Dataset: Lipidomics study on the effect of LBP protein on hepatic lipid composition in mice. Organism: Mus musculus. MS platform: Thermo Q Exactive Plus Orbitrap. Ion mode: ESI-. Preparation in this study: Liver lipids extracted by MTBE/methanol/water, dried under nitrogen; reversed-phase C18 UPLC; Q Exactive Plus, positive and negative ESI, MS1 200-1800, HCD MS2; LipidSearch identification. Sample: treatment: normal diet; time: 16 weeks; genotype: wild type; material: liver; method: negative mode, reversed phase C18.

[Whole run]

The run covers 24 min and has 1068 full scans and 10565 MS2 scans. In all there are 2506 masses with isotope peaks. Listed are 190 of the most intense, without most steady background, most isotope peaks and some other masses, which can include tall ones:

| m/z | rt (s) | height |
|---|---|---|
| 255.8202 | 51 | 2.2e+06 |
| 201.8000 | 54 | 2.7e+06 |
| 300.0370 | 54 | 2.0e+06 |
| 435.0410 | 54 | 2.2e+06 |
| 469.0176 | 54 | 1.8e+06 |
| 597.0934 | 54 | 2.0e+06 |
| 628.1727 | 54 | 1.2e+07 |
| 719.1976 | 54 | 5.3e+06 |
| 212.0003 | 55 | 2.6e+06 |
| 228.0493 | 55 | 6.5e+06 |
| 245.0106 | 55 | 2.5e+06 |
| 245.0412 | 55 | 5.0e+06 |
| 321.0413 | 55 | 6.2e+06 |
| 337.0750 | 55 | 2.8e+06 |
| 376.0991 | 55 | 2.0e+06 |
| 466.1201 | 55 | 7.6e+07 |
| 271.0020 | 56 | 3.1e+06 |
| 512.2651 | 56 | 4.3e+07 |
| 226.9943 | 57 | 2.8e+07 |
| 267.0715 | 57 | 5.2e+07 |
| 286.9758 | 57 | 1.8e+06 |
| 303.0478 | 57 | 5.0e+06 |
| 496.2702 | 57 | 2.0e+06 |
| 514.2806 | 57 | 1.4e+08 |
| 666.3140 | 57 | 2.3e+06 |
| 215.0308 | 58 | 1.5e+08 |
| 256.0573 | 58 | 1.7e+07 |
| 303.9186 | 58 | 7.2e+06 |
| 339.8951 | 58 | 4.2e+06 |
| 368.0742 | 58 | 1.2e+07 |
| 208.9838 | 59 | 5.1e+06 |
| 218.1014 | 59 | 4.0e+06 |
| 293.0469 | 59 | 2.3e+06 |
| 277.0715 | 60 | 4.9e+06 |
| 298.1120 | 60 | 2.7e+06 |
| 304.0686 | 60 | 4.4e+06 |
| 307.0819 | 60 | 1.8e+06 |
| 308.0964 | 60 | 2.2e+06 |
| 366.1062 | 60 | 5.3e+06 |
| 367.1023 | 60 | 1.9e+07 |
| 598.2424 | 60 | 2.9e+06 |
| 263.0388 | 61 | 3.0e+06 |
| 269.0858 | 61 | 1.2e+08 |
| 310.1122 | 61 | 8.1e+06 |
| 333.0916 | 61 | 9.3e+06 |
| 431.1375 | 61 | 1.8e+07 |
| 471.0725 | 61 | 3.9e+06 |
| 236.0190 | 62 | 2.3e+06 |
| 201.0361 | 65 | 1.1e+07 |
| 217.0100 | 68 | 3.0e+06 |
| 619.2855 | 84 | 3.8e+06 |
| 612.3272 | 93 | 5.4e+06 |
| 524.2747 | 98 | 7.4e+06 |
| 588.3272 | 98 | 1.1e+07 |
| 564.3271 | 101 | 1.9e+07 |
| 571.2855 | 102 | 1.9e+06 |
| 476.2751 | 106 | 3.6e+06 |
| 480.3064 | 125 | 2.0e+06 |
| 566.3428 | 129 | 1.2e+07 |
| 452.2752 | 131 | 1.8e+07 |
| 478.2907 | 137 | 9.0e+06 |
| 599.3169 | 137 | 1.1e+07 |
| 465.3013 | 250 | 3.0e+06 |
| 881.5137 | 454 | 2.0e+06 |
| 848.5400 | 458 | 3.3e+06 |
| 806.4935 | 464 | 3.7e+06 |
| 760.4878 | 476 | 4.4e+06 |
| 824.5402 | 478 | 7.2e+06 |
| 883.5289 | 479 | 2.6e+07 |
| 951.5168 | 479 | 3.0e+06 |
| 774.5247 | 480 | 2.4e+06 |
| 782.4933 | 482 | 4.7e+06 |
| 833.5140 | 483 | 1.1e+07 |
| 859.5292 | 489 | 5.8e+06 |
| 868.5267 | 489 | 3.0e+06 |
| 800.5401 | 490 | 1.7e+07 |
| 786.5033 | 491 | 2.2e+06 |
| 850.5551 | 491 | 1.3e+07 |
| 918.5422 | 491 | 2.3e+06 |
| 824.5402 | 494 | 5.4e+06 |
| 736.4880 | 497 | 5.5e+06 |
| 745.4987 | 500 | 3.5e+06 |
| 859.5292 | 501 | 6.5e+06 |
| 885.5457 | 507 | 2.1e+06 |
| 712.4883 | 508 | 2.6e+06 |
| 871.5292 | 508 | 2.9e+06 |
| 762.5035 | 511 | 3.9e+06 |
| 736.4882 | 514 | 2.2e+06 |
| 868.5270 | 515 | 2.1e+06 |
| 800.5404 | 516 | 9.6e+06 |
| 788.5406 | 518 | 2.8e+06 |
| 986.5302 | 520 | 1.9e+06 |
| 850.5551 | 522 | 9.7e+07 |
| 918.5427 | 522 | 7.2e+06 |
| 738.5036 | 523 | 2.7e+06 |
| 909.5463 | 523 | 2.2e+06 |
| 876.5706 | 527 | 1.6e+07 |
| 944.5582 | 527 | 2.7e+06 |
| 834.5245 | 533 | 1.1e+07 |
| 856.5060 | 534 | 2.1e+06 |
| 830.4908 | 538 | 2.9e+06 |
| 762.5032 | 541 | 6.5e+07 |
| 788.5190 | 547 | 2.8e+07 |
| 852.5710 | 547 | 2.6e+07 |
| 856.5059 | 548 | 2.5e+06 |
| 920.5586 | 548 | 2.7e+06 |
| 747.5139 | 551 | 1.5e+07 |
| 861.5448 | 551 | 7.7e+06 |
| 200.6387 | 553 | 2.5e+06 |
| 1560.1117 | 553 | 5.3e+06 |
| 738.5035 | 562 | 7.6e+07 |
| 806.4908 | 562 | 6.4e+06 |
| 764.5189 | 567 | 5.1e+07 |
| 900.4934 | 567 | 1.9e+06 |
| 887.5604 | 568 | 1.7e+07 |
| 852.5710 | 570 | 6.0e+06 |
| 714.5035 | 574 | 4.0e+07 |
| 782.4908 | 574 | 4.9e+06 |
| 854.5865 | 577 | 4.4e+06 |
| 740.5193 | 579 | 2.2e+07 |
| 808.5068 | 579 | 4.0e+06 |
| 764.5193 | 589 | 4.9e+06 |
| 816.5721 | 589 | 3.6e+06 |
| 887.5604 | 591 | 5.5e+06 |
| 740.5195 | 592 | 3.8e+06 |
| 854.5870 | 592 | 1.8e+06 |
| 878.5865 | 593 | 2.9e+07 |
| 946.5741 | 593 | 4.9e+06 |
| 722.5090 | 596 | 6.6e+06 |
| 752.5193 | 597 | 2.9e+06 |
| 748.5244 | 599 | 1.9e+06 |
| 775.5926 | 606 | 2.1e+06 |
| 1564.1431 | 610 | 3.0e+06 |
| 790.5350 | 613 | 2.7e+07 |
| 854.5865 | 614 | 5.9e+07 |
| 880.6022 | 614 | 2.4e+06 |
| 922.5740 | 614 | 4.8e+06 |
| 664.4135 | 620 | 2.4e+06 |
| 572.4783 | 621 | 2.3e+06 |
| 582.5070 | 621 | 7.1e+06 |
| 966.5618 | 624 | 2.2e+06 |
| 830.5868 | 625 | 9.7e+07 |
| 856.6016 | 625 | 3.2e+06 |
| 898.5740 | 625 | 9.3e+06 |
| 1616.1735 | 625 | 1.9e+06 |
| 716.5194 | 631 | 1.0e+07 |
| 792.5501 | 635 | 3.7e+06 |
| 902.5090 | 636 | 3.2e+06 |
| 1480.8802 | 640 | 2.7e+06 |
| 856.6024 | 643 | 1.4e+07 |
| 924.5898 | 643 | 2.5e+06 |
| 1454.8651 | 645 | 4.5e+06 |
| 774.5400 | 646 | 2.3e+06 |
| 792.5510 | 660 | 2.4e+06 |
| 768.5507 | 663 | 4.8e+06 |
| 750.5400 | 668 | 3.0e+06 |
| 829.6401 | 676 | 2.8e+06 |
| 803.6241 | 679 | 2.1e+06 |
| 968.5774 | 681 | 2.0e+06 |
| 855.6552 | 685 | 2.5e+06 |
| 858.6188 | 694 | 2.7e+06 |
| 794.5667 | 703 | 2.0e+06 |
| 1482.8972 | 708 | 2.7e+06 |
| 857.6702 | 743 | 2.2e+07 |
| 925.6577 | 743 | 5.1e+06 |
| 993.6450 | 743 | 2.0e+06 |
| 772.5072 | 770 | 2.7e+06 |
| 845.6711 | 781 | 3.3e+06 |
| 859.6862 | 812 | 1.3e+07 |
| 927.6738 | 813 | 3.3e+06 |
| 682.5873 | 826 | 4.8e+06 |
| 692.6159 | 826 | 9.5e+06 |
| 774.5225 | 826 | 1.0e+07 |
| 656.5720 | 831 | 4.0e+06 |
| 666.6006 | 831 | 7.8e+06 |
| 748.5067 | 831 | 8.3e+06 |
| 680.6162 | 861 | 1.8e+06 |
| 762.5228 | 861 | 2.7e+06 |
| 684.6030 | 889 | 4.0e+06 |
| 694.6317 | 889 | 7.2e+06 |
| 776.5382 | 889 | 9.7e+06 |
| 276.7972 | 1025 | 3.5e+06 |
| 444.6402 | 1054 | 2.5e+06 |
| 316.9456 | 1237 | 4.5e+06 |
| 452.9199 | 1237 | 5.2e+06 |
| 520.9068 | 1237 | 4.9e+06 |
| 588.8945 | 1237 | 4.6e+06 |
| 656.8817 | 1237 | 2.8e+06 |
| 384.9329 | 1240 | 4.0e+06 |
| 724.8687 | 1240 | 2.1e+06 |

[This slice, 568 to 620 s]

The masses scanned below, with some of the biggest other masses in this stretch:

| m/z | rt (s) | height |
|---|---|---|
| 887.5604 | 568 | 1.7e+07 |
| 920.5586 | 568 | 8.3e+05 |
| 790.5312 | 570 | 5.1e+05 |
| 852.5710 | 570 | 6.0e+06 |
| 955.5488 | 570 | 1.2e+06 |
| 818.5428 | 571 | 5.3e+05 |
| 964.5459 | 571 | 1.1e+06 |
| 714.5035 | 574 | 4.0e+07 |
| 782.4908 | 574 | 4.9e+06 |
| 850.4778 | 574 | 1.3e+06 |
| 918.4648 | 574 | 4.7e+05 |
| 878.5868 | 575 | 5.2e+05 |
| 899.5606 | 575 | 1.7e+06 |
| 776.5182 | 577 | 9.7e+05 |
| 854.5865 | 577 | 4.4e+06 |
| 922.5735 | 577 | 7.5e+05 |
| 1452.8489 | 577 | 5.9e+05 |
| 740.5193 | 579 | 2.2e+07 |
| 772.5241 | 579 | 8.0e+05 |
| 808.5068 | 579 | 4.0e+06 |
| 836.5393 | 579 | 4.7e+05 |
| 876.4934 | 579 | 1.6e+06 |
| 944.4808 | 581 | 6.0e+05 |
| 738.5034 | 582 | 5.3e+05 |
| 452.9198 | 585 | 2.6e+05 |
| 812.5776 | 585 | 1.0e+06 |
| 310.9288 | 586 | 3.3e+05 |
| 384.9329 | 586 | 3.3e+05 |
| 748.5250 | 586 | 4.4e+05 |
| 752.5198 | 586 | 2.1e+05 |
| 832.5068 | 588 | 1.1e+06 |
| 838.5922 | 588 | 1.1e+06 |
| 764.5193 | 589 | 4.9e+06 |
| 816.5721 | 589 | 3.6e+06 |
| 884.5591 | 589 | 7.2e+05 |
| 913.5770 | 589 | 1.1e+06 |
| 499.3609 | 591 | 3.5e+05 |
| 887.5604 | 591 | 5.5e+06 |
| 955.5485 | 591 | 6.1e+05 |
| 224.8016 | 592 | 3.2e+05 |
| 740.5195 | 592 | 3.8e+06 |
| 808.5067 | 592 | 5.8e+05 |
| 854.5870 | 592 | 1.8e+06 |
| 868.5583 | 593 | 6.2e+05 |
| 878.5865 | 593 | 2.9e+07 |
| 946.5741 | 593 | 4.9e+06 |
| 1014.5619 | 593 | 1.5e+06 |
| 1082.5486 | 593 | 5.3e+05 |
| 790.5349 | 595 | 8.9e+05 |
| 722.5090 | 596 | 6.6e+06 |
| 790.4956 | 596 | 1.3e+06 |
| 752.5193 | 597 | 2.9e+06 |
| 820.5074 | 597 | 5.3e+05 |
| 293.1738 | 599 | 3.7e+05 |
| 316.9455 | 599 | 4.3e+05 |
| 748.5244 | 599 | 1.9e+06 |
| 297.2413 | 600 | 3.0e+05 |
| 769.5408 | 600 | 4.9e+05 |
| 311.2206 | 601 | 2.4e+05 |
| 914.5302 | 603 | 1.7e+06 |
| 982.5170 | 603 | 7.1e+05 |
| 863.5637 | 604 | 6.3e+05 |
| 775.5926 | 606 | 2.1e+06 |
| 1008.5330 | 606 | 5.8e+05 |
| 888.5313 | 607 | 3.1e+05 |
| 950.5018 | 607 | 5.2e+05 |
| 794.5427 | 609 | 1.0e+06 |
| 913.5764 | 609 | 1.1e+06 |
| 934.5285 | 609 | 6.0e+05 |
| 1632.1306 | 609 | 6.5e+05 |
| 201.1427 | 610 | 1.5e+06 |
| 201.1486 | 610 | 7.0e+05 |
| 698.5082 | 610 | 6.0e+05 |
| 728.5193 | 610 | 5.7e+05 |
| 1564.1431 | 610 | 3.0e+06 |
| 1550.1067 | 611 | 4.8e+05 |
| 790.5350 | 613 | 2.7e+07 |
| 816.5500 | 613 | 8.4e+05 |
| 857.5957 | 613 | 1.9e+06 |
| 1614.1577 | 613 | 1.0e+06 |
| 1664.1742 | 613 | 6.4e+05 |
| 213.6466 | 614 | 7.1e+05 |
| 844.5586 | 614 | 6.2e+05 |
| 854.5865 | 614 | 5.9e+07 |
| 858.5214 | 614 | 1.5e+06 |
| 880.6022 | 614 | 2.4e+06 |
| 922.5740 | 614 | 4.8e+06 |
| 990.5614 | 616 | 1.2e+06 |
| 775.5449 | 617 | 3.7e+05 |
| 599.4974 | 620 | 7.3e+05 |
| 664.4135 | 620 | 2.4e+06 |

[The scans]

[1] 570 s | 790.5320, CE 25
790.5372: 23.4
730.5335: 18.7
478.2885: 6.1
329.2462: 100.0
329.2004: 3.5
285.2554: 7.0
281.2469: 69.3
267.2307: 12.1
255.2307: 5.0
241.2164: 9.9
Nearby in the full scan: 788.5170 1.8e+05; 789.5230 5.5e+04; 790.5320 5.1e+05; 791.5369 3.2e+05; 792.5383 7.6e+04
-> [M-H]- of PE 18:1_22:5, C45H78NO8P (rule-based lipid annotation). Double-bond positions are not determined.
Peaks: m/z 241.2164 C15H29O2-; m/z 255.2307 C16H31O2-; m/z 267.2307 C17H31O2-; m/z 281.2469 C18H33O2-; m/z 329.2462 C22H33O2-; m/z 790.5372 C45H77NO8P- (precursor)

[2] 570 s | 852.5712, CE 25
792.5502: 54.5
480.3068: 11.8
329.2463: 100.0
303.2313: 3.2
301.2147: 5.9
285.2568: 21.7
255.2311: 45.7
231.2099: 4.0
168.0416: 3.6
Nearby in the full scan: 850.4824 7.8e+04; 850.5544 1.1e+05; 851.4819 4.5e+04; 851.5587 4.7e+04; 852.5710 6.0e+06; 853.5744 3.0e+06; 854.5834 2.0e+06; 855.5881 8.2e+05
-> phosphatidylcholine; PC 16:0_22:5; C46H82NO8P; [M+HCOO]-. Double-bond positions are not determined.
Peaks: m/z 231.2099 C17H27-; m/z 255.2311 C16H31O2-; m/z 285.2568 C21H33-; m/z 301.2147 C20H29O2-; m/z 329.2463 C22H33O2-; m/z 480.3068 C23H47NO7P-; m/z 792.5502 C45H79NO8P- (loss of C2H4O2)

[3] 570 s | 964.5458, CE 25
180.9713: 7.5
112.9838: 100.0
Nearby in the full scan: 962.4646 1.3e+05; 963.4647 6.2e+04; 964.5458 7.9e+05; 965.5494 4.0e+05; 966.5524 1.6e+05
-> The ion is C49H82F3NO12P-. Another ion of the same compound would help confirm this.
Peaks: m/z 180.9713 CH4F2O6P-

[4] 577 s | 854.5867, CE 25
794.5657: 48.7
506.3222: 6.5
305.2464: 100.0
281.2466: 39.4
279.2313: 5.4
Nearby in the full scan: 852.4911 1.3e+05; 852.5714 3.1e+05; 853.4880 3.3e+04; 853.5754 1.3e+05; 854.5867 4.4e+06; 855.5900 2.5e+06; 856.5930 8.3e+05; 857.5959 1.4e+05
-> [M+HCOO]- of PC 18:1_20:3, C46H84NO8P (rule-based lipid annotation). Double-bond positions are not determined.
Peaks: m/z 279.2313 C18H31O2-; m/z 281.2466 C18H33O2-; m/z 305.2464 C20H33O2-; m/z 506.3222 C25H49NO7P-; m/z 794.5657 C45H81NO8P- (loss of C2H4O2)

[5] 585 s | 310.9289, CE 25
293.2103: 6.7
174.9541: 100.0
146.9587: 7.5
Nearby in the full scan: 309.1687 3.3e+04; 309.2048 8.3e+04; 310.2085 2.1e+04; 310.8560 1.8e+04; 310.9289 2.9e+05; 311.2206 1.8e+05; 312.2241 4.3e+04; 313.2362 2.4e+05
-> Reads as inorganic or metal-containing ion.

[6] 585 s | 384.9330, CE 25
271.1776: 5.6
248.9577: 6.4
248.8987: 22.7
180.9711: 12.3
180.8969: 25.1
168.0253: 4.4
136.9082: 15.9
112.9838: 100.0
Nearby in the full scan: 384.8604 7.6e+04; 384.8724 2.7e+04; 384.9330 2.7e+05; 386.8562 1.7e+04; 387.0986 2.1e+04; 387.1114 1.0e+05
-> Reads as inorganic or metal-containing ion.

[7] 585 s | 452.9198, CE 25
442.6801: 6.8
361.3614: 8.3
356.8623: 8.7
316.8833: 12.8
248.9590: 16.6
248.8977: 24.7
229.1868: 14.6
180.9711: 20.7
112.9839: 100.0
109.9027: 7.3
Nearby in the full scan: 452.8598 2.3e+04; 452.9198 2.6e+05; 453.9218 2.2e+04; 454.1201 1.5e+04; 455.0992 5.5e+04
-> Reads as inorganic or metal-containing ion.

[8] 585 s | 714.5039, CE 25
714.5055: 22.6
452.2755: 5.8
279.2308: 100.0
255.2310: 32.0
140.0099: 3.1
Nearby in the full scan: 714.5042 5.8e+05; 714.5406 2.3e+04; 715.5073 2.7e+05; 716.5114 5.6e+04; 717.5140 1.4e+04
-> Fragments are those of a phosphatidylethanolamine. Mass fits PE 16:0_18:2, C39H74NO8P, as [M-H]-.
Peaks: m/z 255.2310 C16H31O2-; m/z 279.2308 C18H31O2-; m/z 452.2755 C21H43NO7P-; m/z 714.5055 C39H73NO8P- (precursor)

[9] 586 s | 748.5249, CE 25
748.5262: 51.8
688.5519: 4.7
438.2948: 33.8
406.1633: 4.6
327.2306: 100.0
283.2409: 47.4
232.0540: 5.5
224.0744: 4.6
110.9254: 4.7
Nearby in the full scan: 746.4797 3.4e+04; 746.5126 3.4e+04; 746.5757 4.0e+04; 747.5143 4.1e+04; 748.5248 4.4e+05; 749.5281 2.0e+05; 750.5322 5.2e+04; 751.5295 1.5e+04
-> The ion is C43H75NO7P-. Class: Glycerophospholipids.
Peaks: m/z 283.2409 C21H31-; m/z 327.2306 C22H31O2-; m/z 438.2948 C21H45NO6P-; m/z 748.5262 C43H75NO7P- (precursor)

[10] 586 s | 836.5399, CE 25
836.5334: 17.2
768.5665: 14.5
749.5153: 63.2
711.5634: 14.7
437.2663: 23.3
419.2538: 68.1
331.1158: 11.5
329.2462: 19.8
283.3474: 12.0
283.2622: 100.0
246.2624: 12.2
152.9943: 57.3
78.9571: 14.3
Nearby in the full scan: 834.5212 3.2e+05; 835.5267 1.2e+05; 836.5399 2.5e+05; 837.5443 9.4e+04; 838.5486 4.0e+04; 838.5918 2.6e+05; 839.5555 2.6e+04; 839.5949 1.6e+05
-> The ion is C46H79NO10P-. Class: Glycerophospholipids.
Peaks: m/z 152.9943 C3H6O5P-; m/z 283.2622 C18H35O2-; m/z 329.2462 C22H33O2-; m/z 331.1158 C18H19O6-; m/z 419.2538 C21H40O6P-; m/z 437.2663 C28H37O4-; m/z 836.5334 C46H79NO10P- (precursor)

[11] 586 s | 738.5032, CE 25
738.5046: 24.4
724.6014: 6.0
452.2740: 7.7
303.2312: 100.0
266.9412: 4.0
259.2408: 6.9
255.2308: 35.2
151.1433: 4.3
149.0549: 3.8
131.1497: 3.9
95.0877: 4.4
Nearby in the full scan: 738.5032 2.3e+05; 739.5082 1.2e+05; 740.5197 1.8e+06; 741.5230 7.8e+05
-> Ion C41H73NO8P-, likely [M-H]- of C41H74NO8P; structure open. Class: Glycerophospholipids.
Peaks: m/z 255.2308 C16H31O2-; m/z 259.2408 C19H31-; m/z 303.2312 C20H31O2-; m/z 452.2740 C21H43NO7P-; m/z 738.5046 C41H73NO8P- (precursor)

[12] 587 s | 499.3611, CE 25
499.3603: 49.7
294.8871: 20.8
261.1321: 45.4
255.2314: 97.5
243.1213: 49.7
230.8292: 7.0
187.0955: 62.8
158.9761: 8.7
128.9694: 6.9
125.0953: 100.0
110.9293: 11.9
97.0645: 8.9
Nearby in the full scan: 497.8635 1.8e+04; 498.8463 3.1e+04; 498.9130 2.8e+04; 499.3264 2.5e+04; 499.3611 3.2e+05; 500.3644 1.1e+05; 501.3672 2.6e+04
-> The ion is C28H51O7-. Class: Glycerolipids.
Peaks: m/z 97.0645 C6H9O-; m/z 125.0953 C8H13O-; m/z 187.0955 C9H15O4-; m/z 243.1213 C12H19O5-; m/z 255.2314 C16H31O2-; m/z 261.1321 C12H21O6-; m/z 499.3603 C28H51O7- (precursor)

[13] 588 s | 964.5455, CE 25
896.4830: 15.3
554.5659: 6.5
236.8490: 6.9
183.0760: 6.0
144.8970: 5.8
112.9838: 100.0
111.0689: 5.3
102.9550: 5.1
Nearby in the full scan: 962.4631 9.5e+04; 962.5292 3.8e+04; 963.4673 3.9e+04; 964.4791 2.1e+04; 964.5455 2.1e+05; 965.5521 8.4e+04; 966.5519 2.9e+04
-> The ion is C49H82F3NO12P-. Another ion of the same compound would help confirm this.
Peaks: m/z 896.4830 C44H74F3NO12P- (loss of C5H8)

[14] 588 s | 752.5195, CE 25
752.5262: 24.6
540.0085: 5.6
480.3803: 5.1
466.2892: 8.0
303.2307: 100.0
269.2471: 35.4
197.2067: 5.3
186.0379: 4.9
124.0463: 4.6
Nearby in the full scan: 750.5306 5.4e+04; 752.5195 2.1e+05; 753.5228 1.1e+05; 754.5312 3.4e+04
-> Ion C42H75NO8P-, likely [M-H]- of C42H76NO8P; structure open. Class: Glycerophospholipids.
Peaks: m/z 269.2471 C17H33O2-; m/z 303.2307 C20H31O2-; m/z 466.2892 C22H45NO7P-; m/z 480.3803 C32H50NO2-; m/z 752.5262 C42H75NO8P- (precursor)

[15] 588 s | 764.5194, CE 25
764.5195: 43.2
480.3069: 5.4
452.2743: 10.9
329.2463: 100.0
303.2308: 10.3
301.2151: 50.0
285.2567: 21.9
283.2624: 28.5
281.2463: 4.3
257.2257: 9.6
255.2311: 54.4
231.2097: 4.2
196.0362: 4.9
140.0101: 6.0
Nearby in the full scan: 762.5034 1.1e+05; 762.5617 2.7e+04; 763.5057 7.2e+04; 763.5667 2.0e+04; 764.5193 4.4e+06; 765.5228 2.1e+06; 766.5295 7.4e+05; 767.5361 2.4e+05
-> [M-H]- of PE 38:5, C43H76NO8P (rule-based lipid annotation). Sum composition; the individual chains are not resolved.
Peaks: m/z 140.0101 C2H7NO4P-; m/z 196.0362 C5H11NO5P-; m/z 231.2097 C17H27-; m/z 255.2311 C16H31O2-; m/z 257.2257 C19H29-; m/z 281.2463 C18H33O2-; m/z 283.2624 C18H35O2-; m/z 285.2567 C21H33-; m/z 301.2151 C20H29O2-; m/z 303.2308 C20H31O2-; m/z 329.2463 C22H33O2-; m/z 452.2743 C21H43NO7P-; m/z 480.3069 C23H47NO7P-; m/z 764.5195 C43H75NO8P- (precursor)

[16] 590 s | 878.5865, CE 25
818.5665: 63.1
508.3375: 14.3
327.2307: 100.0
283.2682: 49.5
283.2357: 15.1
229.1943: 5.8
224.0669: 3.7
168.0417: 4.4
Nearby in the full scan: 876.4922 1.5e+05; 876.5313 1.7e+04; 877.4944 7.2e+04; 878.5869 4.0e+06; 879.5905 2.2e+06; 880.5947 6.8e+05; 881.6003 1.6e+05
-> Ion C49H85NO10P-, likely [M+HCOO]- of C48H84NO8P; structure open. Class: Glycerophospholipids.
Peaks: m/z 168.0417 C4H11NO4P-; m/z 229.1943 C17H25-; m/z 327.2307 C22H31O2-; m/z 508.3375 C25H51NO7P-; m/z 818.5665 C47H81NO8P- (loss of C2H4O2)

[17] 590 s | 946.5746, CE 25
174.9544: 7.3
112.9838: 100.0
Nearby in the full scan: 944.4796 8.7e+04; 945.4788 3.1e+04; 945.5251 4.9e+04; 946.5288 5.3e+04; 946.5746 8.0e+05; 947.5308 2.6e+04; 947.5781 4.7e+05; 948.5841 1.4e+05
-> Elutes with scan 16, and together they fit one molecule, C48H84NO8P, as [M+HCOO]- there and [M+HCOO+HCOONa]- here. So this ion is probably C50H86NNaO12P-.
Peaks: m/z 112.9838 C2H2NaO4-

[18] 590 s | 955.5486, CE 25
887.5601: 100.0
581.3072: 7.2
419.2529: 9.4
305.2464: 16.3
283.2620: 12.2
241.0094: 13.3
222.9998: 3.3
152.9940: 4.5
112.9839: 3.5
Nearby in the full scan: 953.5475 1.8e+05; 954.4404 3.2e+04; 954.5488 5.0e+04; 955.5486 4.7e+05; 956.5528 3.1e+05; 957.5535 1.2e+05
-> [M-H+HCOONa]- of PI 38:3, C47H85O13P. Another ion of the same compound would help confirm this.
Peaks: m/z 283.2620 C18H35O2-; m/z 305.2464 C20H33O2-; m/z 887.5601 C47H84O13P- (loss of CHNaO2)

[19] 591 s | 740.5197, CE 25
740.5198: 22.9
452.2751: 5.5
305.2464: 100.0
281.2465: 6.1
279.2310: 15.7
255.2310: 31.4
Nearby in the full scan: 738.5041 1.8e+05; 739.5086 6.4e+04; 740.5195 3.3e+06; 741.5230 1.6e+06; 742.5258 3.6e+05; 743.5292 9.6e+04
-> phosphatidylethanolamine; PE 16:0_20:3; C41H76NO8P; [M-H]-. Chain lengths come from the fragments; sn-positions and double-bond positions are open.
Peaks: m/z 255.2310 C16H31O2-; m/z 279.2310 C18H31O2-; m/z 281.2465 C18H33O2-; m/z 305.2464 C20H33O2-; m/z 452.2751 C21H43NO7P-; m/z 740.5198 C41H75NO8P- (precursor)

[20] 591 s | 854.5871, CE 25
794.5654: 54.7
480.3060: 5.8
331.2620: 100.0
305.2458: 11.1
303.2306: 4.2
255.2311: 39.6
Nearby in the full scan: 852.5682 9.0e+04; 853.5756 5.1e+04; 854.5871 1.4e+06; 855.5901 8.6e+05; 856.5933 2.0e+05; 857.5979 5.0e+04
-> The fragments point to phosphatidylcholine: PC 16:0_22:4, C46H84NO8P, [M+HCOO]-. Double-bond positions are not determined.
Peaks: m/z 255.2311 C16H31O2-; m/z 303.2306 C20H31O2-; m/z 305.2458 C20H33O2-; m/z 331.2620 C22H35O2-; m/z 480.3060 C23H47NO7P-; m/z 794.5654 C45H81NO8P- (loss of C2H4O2)

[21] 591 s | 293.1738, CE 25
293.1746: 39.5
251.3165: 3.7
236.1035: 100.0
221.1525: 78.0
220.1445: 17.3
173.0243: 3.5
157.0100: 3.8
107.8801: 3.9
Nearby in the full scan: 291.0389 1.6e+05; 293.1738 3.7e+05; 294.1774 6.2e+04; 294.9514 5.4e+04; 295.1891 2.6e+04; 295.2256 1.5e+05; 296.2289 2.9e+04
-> Ion C17H25O4-, likely [M-H]- of C17H26O4; structure open.
Ranked candidates for C17H26O4 [M-H]-: CC(C)(C)C1=CC(O)(CCC(=O)O)C=C(C(C)(C)C)C1=O, p=0.37; CCOC(=O)C1=CC(O)(C(C)(C)C)C(=O)C(C(C)(C)C)=C1, p=0.04; (3,5-ditert-butyl-4-hydroxyphenyl) 3-hydroxypropanoate, CC(C)(C)c1cc(OC(=O)CCO)cc(C(C)(C)C)c1O, p=0.04; none of these, p=0.55
Peaks: m/z 220.1445 C14H20O2-•; m/z 221.1525 C14H21O2- (loss of C3H4O2); m/z 236.1035 C13H16O4-•; m/z 293.1746 C17H25O4- (precursor)

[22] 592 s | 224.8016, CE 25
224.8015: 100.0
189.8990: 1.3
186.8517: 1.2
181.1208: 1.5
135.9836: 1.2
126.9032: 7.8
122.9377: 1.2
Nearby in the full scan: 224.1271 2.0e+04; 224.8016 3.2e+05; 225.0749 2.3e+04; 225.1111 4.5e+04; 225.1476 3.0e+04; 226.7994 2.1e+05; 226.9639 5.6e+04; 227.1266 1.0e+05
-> Reads as inorganic or metal-containing ion.

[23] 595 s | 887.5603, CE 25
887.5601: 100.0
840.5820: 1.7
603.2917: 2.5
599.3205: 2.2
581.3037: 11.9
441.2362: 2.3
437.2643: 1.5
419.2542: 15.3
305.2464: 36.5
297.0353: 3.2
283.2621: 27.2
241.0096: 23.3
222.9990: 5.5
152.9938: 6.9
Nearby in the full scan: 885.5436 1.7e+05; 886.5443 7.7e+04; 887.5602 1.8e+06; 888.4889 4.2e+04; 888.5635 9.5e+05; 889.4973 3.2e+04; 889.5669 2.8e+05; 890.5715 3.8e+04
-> Appears at about the same time as scan 18, and together they fit one molecule, C47H85O13P, as [M-H+HCOONa]- there and [M-H]- here. The fragments point to phosphatidylinositol: PI 18:0_20:3, C47H85O13P, [M-H]-.
Peaks: m/z 152.9938 C3H6O5P-; m/z 222.9990 C6H8O7P-; m/z 241.0096 C6H10O8P-; m/z 283.2621 C18H35O2-; m/z 297.0353 C9H14O9P-; m/z 305.2464 C20H33O2-; m/z 419.2542 C21H40O6P-; m/z 437.2643 C21H42O7P-; m/z 581.3037 C27H50O11P-; m/z 887.5601 C47H84O13P- (precursor)

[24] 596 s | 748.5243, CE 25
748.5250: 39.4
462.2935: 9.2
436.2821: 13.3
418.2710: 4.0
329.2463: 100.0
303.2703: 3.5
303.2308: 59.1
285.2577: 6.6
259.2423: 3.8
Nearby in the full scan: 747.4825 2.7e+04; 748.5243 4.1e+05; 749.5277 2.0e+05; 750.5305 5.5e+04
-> The ion is C43H75NO7P-. Class: Glycerophospholipids.
Peaks: m/z 303.2308 C20H31O2-; m/z 329.2463 C22H33O2-; m/z 748.5250 C43H75NO7P- (precursor)

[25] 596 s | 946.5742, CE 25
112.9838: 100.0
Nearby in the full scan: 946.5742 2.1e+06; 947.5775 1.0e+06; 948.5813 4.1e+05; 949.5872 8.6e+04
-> Elutes with scan 16, and together they fit one molecule, C48H84NO8P, as [M+HCOO]- there and [M+HCOO+HCOONa]- here. The ion is then C50H86NNaO12P-.
Peaks: m/z 112.9838 C2H2NaO4-

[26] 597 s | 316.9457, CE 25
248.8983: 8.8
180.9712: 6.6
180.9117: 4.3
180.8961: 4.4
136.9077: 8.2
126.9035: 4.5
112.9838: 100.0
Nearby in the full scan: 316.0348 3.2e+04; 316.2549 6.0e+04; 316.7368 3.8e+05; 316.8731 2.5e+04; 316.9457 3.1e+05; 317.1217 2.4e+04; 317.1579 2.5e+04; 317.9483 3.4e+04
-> Reads as inorganic or metal-containing ion. The spectrum may be mixed.

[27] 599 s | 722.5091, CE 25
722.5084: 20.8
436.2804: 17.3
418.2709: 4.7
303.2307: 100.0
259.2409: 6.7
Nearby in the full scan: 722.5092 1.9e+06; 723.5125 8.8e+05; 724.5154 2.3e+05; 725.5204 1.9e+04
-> The ion is C41H73NO7P-. Class: Glycerophospholipids.
Peaks: m/z 259.2409 C19H31-; m/z 303.2307 C20H31O2-; m/z 436.2804 C21H43NO6P-; m/z 722.5084 C41H73NO7P- (precursor)

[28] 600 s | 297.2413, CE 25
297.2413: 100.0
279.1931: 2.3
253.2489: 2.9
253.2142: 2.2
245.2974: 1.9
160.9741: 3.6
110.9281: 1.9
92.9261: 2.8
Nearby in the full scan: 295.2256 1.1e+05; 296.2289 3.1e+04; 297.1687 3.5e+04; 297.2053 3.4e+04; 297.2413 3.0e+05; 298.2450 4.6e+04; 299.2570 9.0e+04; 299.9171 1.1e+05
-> The ion is C18H33O3-. A better scan would help confirm this.

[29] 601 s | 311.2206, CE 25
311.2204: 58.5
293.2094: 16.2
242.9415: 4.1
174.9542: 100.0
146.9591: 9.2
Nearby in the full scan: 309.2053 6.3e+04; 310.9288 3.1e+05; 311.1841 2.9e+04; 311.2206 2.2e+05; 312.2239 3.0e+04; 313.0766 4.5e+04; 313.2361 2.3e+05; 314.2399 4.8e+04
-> Best ion formula, uncertain: C18H31O4-. Much of the strong signal is not assigned to this ion. The spectrum may be mixed.

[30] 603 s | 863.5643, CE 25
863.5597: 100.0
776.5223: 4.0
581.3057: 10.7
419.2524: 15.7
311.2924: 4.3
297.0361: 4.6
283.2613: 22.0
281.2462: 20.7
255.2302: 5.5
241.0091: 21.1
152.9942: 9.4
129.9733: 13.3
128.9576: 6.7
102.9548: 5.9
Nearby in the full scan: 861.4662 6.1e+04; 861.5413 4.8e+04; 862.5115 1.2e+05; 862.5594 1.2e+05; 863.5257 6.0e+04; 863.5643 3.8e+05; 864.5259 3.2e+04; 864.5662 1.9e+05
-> Ion C45H84O13P-, likely [M-H]- of C45H85O13P; structure open. Class: Glycerophospholipids.
Peaks: m/z 152.9942 C3H6O5P-; m/z 241.0091 C6H10O8P-; m/z 255.2302 C16H31O2-; m/z 281.2462 C18H33O2-; m/z 283.2613 C18H35O2-; m/z 297.0361 C9H14O9P-; m/z 311.2924 C20H39O2-; m/z 419.2524 C21H40O6P-; m/z 581.3057 C27H50O11P-; m/z 863.5597 C45H84O13P- (precursor)

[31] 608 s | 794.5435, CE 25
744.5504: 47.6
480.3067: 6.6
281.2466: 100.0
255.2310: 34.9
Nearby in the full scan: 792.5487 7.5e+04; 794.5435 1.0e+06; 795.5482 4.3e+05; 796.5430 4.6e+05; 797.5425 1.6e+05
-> Best ion formula, uncertain: C42H82ClNO8P-.
Peaks: m/z 255.2310 C16H31O2-; m/z 281.2466 C18H33O2-

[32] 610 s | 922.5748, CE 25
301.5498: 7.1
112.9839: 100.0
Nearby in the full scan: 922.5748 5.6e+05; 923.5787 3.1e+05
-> The ion is C48H86NNaO12P-. Another ion of the same compound would help confirm this.
Peaks: m/z 112.9839 C2H2NaO4-

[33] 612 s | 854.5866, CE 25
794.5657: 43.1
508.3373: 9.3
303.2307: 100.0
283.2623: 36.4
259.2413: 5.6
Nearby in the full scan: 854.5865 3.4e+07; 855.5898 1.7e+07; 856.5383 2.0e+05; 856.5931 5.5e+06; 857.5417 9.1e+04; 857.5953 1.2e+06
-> phosphatidylcholine; PC 18:0_20:4; C46H84NO8P; [M+HCOO]-.
Peaks: m/z 259.2413 C19H31-; m/z 283.2623 C18H35O2-; m/z 303.2307 C20H31O2-; m/z 508.3373 C25H51NO7P-; m/z 794.5657 C45H81NO8P- (loss of C2H4O2)

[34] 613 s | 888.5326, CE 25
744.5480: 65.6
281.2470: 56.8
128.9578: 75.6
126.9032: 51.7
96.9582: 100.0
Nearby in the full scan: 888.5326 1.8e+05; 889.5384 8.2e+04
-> Best ion formula, uncertain: C47H78F3NO9P-. Another ion of the same compound would help confirm this. Much of the strong signal is not assigned to this ion.

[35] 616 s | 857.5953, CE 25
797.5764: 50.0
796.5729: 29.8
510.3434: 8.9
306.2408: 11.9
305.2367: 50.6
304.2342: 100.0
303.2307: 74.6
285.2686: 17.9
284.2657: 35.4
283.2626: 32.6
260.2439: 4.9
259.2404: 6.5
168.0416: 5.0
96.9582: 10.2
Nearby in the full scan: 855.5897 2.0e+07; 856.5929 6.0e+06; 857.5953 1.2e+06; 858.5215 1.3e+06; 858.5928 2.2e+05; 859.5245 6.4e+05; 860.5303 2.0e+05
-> Best ion formula, uncertain: C44H87N2NaO10P-. Another ion of the same compound would help confirm this.
Peaks: m/z 259.2404 C19H31-; m/z 283.2626 C18H35O2-; m/z 303.2307 C20H31O2-; m/z 797.5764 C44H82N2O8P-

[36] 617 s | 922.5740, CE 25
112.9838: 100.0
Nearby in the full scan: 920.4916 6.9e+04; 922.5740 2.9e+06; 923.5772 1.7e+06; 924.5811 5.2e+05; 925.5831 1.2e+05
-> Elutes with scan 33, and the two masses fit one molecule, C46H84NO8P, as [M+HCOO]- there and [M+HCOO+HCOONa]- here. The ion is then C48H86NNaO12P-.
Peaks: m/z 112.9838 C2H2NaO4-

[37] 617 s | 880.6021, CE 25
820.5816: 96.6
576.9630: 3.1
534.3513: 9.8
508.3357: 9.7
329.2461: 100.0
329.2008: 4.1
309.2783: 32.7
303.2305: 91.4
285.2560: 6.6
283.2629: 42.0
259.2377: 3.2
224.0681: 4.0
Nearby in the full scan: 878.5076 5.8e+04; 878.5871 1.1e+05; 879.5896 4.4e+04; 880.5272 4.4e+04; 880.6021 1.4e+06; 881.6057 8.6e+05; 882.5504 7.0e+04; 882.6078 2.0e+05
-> Lipid: PC 40:5 (C48H86NO8P, [M+HCOO]-). Only the total of carbons and double bonds is known.
Peaks: m/z 283.2629 C18H35O2-; m/z 285.2560 C21H33-; m/z 303.2305 C20H31O2-; m/z 309.2783 C20H37O2-; m/z 329.2461 C22H33O2-; m/z 508.3357 C25H51NO7P-; m/z 534.3513 C27H53NO7P-; m/z 820.5816 C47H83NO8P- (loss of C2H4O2)

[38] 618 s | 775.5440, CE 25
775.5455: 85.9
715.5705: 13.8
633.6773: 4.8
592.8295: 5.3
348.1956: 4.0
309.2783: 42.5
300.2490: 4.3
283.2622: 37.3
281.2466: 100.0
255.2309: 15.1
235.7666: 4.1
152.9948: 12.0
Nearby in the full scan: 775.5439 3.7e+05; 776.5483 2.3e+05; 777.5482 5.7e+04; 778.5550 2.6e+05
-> Lipid: PG 36:1 (C42H81O10P, [M-H]-). Only the total of carbons and double bonds is known.
Peaks: m/z 152.9948 C3H6O5P-; m/z 255.2309 C16H31O2-; m/z 281.2466 C18H33O2-; m/z 283.2622 C18H35O2-; m/z 309.2783 C20H37O2-; m/z 775.5455 C42H80O10P- (precursor)

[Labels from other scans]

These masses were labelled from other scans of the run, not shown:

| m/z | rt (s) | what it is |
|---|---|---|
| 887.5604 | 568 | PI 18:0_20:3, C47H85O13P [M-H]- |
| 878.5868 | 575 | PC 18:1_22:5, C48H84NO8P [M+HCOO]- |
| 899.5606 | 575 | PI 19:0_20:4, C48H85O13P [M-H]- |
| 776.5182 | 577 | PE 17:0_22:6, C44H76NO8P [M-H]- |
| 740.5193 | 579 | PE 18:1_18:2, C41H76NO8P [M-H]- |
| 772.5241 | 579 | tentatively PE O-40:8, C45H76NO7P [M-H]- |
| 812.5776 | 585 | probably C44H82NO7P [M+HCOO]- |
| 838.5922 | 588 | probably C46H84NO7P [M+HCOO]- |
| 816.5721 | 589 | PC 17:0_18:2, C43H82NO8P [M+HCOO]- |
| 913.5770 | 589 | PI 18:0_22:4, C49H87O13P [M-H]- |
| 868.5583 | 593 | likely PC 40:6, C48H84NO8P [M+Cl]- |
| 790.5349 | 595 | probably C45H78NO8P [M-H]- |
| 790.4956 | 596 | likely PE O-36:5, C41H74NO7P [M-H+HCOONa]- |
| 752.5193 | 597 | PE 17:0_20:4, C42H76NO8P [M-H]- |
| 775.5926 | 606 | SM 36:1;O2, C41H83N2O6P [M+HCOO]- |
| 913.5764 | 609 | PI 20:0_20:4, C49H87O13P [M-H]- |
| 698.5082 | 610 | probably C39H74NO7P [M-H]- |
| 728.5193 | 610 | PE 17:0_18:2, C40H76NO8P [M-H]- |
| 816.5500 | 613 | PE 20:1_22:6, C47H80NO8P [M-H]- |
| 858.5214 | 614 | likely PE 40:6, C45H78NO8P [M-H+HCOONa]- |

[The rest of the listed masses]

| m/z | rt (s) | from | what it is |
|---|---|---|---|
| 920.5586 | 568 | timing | probably [M+HCOO+HCOONa]- of the molecule that gives 852.5710 (PC 16:0_22:5) |
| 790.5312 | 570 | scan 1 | PE 18:1_22:5, C45H78NO8P [M-H]- |
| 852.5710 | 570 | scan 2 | PC 16:0_22:5, C46H82NO8P [M+HCOO]- |
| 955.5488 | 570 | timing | probably [M-H+HCOONa]- of the molecule that gives 887.5604 (PI 18:0_20:3) |
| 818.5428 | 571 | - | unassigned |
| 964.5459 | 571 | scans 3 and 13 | probably C49H82F3NO12P- |
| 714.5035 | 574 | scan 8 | PE 16:0_18:2, C39H74NO8P [M-H]- |
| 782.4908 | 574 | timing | probably [M-H+HCOONa]- of the molecule that gives 714.5035 (PE 16:0_18:2) |
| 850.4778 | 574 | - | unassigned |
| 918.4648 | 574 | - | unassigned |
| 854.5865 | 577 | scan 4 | PC 18:1_20:3, C46H84NO8P [M+HCOO]- |
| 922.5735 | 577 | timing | probably [M+HCOO+HCOONa]- of the molecule that gives 854.5865 (PC 18:1_20:3) |
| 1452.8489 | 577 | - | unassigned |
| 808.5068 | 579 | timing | probably [M-H+HCOONa]- of the molecule that gives 740.5193 (PE 18:1_18:2) |
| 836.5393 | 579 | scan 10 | C46H79NO10P- |
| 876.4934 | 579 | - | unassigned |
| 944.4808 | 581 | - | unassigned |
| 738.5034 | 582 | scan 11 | probably C41H74NO8P [M-H]- |
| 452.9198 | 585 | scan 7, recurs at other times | probably an inorganic or metal-containing ion (perhaps background, or a peak's tail) |
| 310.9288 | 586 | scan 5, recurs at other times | probably an inorganic or metal-containing ion (perhaps background, or a peak's tail) |
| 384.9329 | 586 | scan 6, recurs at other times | probably an inorganic or metal-containing ion (perhaps background, or a peak's tail) |
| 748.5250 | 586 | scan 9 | C43H75NO7P- |
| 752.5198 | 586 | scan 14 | probably C42H76NO8P [M-H]- |
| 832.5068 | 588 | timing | probably [M-H+HCOONa]- of the molecule that gives 764.5193 (PE 38:5) |
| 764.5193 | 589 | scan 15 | PE 38:5, C43H76NO8P [M-H]- |
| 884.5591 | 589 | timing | probably [M+HCOO+HCOONa]- of the molecule that gives 816.5721 (PC 17:0_18:2) |
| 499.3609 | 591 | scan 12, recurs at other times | C28H51O7- (perhaps background, or a peak's tail) |
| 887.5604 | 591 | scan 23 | PI 18:0_20:3, C47H85O13P [M-H]- |
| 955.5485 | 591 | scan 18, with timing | probably [M-H+HCOONa]- of the molecule that gives 887.5604 (PI 18:0_20:3) |
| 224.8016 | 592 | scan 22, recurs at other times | probably an inorganic or metal-containing ion (perhaps background, or a peak's tail) |
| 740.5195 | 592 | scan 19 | PE 16:0_20:3, C41H76NO8P [M-H]- |
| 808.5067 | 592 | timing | probably [M-H+HCOONa]- of the molecule that gives 740.5195 (PE 16:0_20:3) |
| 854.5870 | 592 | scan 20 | PC 16:0_22:4, C46H84NO8P [M+HCOO]- |
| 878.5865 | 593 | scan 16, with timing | probably [M+HCOO]- of the molecule that gives 868.5583 (likely PC 40:6) |
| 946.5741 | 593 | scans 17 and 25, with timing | probably C50H86NNaO12P-, though it may just be [M+CF3COO]- of the molecule that gives 868.5583 (likely PC 40:6) |
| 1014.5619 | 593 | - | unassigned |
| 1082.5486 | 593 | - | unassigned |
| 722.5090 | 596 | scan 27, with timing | probably [M-H]- of the molecule that gives 790.4956 (likely PE O-36:5) |
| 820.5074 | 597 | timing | probably [M-H+HCOONa]- of the molecule that gives 752.5193 (PE 17:0_20:4) |
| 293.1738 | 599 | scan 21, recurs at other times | probably C17H26O4 [M-H]- (perhaps background, or a peak's tail) |
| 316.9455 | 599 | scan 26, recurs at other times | probably an inorganic or metal-containing ion (perhaps background, or a peak's tail) |
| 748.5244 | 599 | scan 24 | C43H75NO7P- |
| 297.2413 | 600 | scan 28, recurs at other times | probably C18H33O3- (perhaps background, or a peak's tail) |
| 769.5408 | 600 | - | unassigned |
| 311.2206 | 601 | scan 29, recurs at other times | tentatively C18H31O4- (the spectrum may be mixed) (perhaps background, or a peak's tail) |
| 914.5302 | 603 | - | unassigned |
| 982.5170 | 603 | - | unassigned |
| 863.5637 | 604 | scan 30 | probably C45H85O13P [M-H]- |
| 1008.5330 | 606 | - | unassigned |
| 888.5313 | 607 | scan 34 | tentatively C47H78F3NO9P- (the spectrum may be mixed) |
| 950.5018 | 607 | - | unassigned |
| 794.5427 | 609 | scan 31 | tentatively C42H82ClNO8P- |
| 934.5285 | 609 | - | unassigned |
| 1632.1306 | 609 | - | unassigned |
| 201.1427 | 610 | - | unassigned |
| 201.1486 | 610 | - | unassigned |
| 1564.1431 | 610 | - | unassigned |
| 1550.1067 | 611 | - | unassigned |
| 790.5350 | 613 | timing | probably [M-H]- of the molecule that gives 858.5214 (likely PE 40:6) |
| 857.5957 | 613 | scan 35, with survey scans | probably an isotope peak of 854.5865, and not the ion that its scan alone suggests |
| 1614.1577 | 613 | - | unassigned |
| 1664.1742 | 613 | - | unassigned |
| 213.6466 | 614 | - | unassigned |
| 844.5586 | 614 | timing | probably [M+Cl]- of the molecule that gives 854.5865 (PC 18:0_20:4) |
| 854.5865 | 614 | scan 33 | PC 18:0_20:4, C46H84NO8P [M+HCOO]- |
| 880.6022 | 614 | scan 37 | PC 40:5, C48H86NO8P [M+HCOO]- |
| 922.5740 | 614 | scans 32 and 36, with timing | probably [M+HCOO+HCOONa]- of the molecule that gives 854.5865 (PC 18:0_20:4) |
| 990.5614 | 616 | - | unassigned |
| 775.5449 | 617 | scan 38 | PG 36:1 or its isomer BMP, C42H81O10P [M-H]- |
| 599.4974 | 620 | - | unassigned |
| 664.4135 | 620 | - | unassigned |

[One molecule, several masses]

- At 568 s, 2 masses probably come from one molecule, PI 18:0_20:3 (C47H85O13P): 887.5604 [M-H]- and 955.5488 [M-H+HCOONa]-.
- At 570 s, 2 masses probably come from one molecule, PC 16:0_22:5 (C46H82NO8P): 852.5710 [M+HCOO]- and 920.5586 [M+HCOO+HCOONa]-.
- At 574 s, 2 masses probably come from one molecule, PE 16:0_18:2 (C39H74NO8P): 714.5035 [M-H]- and 782.4908 [M-H+HCOONa]-.
- At 577 s, 2 masses probably come from one molecule, PC 18:1_20:3 (C46H84NO8P): 854.5865 [M+HCOO]- and 922.5735 [M+HCOO+HCOONa]-.
- At 579 s, 2 masses probably come from one molecule, PE 18:1_18:2 (C41H76NO8P): 740.5193 [M-H]- and 808.5068 [M-H+HCOONa]-.
- At 589 s, 2 masses probably come from one molecule, PE 38:5 (C43H76NO8P): 764.5193 [M-H]- and 832.5068 [M-H+HCOONa]-.
- At 589 s, 2 masses probably come from one molecule, PC 17:0_18:2 (C43H82NO8P): 816.5721 [M+HCOO]- and 884.5591 [M+HCOO+HCOONa]-.
- At 591 s, 2 masses probably come from one molecule, PI 18:0_20:3 (C47H85O13P): 887.5604 [M-H]- and 955.5485 [M-H+HCOONa]-.
- At 592 s, 2 masses probably come from one molecule, PE 16:0_20:3 (C41H76NO8P): 740.5195 [M-H]- and 808.5067 [M-H+HCOONa]-.
- At 593 s, 2 masses probably come from one molecule, likely PC 40:6 (C48H84NO8P): 868.5583 [M+Cl]- and 878.5865 [M+HCOO]-.
- At 596 s, 2 masses probably come from one molecule, likely PE O-36:5 (C41H74NO7P): 790.4956 [M-H+HCOONa]- and 722.5090 [M-H]-.
- At 597 s, 2 masses probably come from one molecule, PE 17:0_20:4 (C42H76NO8P): 752.5193 [M-H]- and 820.5074 [M-H+HCOONa]-.
- At 614 s, 3 masses probably come from one molecule, PC 18:0_20:4 (C46H84NO8P): 854.5865 [M+HCOO]-, 844.5586 [M+Cl]- and 922.5740 [M+HCOO+HCOONa]-.
- At 614 s, 2 masses probably come from one molecule, likely PE 40:6 (C45H78NO8P): 858.5214 [M-H+HCOONa]- and 790.5350 [M-H]-.